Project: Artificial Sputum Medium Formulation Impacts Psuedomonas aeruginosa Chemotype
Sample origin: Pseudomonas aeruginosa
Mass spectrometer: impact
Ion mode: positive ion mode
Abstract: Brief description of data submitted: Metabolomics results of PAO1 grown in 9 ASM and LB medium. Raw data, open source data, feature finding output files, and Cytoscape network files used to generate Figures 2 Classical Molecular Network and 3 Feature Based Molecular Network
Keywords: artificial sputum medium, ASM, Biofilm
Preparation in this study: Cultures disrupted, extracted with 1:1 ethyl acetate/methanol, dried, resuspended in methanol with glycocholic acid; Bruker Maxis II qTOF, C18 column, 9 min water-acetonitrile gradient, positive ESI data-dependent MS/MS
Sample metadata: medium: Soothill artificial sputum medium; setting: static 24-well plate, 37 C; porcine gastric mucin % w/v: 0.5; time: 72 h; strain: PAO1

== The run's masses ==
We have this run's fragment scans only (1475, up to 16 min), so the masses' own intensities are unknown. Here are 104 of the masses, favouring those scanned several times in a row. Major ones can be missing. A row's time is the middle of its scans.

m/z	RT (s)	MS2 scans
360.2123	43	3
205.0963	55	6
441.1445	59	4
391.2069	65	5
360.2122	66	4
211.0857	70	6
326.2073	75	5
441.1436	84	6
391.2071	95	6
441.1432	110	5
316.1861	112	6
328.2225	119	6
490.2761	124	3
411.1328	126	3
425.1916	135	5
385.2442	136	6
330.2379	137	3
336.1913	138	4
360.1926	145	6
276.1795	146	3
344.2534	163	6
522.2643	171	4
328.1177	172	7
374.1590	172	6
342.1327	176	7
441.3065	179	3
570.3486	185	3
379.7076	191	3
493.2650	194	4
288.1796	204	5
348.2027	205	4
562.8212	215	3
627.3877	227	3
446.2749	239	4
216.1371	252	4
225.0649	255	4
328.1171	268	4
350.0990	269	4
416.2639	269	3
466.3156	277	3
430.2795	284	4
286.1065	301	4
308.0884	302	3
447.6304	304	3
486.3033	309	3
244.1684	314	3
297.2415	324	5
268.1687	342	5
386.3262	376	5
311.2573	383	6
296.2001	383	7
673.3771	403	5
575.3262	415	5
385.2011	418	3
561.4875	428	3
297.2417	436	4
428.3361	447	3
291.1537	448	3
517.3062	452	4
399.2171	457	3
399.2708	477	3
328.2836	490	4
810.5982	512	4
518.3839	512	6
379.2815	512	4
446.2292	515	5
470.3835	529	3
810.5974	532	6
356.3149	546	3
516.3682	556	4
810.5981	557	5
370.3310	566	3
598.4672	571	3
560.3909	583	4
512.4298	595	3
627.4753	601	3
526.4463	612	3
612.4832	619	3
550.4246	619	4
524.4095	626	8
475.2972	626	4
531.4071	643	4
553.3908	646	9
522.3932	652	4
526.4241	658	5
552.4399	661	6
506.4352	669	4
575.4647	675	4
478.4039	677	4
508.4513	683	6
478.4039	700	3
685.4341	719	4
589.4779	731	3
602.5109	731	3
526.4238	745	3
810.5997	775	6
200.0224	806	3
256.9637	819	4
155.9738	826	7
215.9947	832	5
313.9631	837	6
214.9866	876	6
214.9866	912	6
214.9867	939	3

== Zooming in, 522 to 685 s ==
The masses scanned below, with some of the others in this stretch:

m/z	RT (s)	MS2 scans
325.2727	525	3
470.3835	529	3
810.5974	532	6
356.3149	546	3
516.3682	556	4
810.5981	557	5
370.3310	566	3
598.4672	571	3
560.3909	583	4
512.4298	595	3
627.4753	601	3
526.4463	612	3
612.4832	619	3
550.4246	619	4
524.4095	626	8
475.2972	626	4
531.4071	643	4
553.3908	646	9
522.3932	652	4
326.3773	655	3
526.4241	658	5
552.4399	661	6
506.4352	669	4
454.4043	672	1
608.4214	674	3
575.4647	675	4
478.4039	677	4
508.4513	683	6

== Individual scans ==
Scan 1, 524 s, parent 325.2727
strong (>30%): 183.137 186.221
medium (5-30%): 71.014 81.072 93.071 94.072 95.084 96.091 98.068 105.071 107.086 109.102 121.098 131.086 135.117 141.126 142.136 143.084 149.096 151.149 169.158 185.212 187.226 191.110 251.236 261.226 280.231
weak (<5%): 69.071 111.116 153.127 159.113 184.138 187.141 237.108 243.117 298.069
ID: Best ion formula, uncertain: C20H37O3+.
Assigned peaks:
  69.071: C5H9+
  95.084: C7H11+
  109.102: C8H13+
  111.116: C8H15+
  131.086: C10H11+
  135.117: C10H15+
  149.096: C10H13O+
  151.149: C11H19+
  153.127: C10H17O+
  169.158: C11H21O+
  183.137: C11H19O2+
  251.236: C17H31O+ (C3H6O2 lost)

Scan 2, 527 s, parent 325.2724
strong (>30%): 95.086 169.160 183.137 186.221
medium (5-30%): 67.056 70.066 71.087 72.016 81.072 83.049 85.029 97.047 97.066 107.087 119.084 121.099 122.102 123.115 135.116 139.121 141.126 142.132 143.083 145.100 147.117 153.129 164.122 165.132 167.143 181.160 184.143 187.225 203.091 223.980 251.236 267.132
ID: Best ion formula, uncertain: C20H37O3+. This scan alone may not settle the call.

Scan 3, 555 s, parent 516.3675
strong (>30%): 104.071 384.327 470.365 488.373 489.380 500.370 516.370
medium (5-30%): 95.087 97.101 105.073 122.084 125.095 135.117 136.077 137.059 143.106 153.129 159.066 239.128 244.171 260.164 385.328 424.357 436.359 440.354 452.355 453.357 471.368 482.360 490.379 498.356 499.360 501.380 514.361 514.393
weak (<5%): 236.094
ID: Precursor ion composition C31H50NO5+; no structure assigned.
Assigned peaks:
  97.101: C7H13+
  104.071: C4H10NO2+
  125.095: C8H13O+
  135.117: C10H15+
  137.059: C8H9O2+
  143.106: C8H15O2+
  159.066: C7H11O4+
  239.128: C13H19O4+
  260.164: C16H22NO2+
  384.327: C26H42NO+
  424.357: C29H46NO+ (C2H4O4 lost)
  470.365: C30H48NO3+ (CH2O2 lost)
  488.373: C30H50NO4+ (CO lost)
  498.356: C31H48NO4+ (H2O lost)
  516.370: C31H50NO5+ (precursor)

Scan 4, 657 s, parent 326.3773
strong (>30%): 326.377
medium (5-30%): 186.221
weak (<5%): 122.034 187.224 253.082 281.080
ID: [M]+ of C22H48N; a weak lead is Didecyl-dimethylammonium, CCCCCCCCCC[N+](C)(C)CCCCCCCCCC or something close to it.

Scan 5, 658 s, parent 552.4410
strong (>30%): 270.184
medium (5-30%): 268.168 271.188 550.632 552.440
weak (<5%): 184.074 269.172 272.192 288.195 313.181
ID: Best ion formula, uncertain: C36H58NO3+.
Assigned peaks:
  268.168: C18H22NO+
  270.184: C18H24NO+
  552.440: C36H58NO3+ (precursor)

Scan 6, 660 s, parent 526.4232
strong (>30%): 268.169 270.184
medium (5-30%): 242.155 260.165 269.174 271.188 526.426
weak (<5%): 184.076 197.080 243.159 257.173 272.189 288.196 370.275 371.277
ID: Likely formula C34H55NO3 ([M+H]+, ion C34H56NO3+).
Chance of each structure for C34H55NO3 [M+H]+:
  CCCCCCCCCCCCCCCC(=O)OCCCCCCCCCc1cc(=O)c2ccccc2[nH]1 (in silico): 13%
  something else: 87%
Assigned peaks:
  184.076: C12H10NO+
  242.155: C16H20NO+
  260.165: C16H22NO2+
  268.169: C18H22NO+
  270.184: C18H24NO+
  526.426: C34H56NO3+ (precursor)

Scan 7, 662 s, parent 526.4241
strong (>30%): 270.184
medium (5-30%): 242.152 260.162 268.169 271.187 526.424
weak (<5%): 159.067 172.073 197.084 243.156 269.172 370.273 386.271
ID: Best ion formula, uncertain: C34H56NO3+.
Assigned peaks:
  242.152: C16H20NO+
  268.169: C18H22NO+
  270.184: C18H24NO+
  526.424: C34H56NO3+ (precursor)

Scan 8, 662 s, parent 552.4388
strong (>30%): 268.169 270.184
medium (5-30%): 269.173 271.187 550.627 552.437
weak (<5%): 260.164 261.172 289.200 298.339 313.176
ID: Best ion formula, uncertain: C36H58NO3+.
Assigned peaks:
  268.169: C18H22NO+
  270.184: C18H24NO+
  552.437: C36H58NO3+ (precursor)

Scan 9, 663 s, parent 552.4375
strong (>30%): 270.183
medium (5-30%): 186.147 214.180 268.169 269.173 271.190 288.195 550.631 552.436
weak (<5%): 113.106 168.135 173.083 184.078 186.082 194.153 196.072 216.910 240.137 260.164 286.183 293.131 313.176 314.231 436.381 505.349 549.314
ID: Best ion formula, uncertain: C36H58NO3+.
Assigned peaks:
  186.147: C10H20NO2+
  214.180: C12H24NO2+
  260.164: C16H22NO2+
  268.169: C18H22NO+
  270.183: C18H24NO+
  288.195: C18H26NO2+
  552.436: C36H58NO3+ (precursor)

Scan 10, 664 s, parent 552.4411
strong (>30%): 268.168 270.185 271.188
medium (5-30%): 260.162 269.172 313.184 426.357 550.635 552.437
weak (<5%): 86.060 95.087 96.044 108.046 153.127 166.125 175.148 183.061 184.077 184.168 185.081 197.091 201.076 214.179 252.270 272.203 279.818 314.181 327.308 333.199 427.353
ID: Best ion formula, uncertain: C36H58NO3+.
Assigned peaks:
  260.162: C16H22NO2+
  268.168: C18H22NO+
  270.185: C18H24NO+
  552.437: C36H58NO3+ (precursor)

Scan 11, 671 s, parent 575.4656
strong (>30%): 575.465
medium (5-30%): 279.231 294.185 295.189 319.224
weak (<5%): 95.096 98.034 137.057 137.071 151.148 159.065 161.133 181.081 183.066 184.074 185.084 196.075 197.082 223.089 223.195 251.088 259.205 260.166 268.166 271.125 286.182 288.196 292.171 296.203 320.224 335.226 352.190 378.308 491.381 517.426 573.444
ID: Best ion formula, uncertain: C36H63O5+.
Assigned peaks:
  151.148: C11H19+
  159.065: C7H11O4+
  161.133: C12H17+
  259.205: C18H27O+
  268.166: C15H24O4+•
  279.231: C18H31O2+
  319.224: C20H31O3+
  517.426: C33H57O4+ (C3H6O lost)
  575.465: C36H63O5+ (precursor)

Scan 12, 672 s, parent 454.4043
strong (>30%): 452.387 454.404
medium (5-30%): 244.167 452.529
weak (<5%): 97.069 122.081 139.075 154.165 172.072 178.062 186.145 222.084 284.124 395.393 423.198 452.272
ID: Low-mass fragments fit 122.081 C4H12NO3+. Ranked ion formulas (unconfirmed): C31H52NO+ 0.32. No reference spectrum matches.

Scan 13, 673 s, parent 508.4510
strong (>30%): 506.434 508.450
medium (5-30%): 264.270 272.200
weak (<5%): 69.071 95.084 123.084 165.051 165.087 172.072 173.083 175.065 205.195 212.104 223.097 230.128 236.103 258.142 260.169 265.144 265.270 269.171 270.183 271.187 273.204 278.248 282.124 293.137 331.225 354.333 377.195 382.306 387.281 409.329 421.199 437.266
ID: Ranked ion formulas (unconfirmed): C35H58NO+ 0.53. Top candidate: [M+H]+ of C35H57NO. Under C35H58NO+: fragment formulas: 272.200 C18H26NO+, 270.183 C18H24NO+. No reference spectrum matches.

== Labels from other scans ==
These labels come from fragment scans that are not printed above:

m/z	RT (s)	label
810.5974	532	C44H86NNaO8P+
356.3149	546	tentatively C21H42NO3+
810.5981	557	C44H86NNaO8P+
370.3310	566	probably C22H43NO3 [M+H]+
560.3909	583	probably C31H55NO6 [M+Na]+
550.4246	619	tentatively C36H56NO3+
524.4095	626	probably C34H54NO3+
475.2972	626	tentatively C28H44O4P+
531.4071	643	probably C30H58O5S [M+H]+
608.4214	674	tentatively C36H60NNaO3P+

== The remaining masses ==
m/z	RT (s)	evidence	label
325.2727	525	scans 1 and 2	tentatively C20H37O3+
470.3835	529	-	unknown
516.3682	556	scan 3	C31H50NO5+
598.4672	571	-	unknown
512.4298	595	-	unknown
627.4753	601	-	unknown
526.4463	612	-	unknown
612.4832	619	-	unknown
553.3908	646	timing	probably [M+Na]+ of the molecule that gives 531.4071 (C30H58O5S)
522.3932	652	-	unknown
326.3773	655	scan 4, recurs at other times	tentatively Didecyl-dimethylammonium or an isomer, C22H48N [M]+, usually a lab contaminant (perhaps background, or a peak's tail)
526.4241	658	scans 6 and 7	probably C34H55NO3 [M+H]+
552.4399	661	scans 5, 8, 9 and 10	tentatively C36H58NO3+
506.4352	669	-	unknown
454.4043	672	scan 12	unknown
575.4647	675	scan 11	tentatively C36H63O5+
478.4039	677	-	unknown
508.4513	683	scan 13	unknown

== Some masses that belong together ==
- At 643 s, 2 masses probably come from one molecule, C30H58O5S: 531.4071 [M+H]+ and 553.3908 [M+Na]+.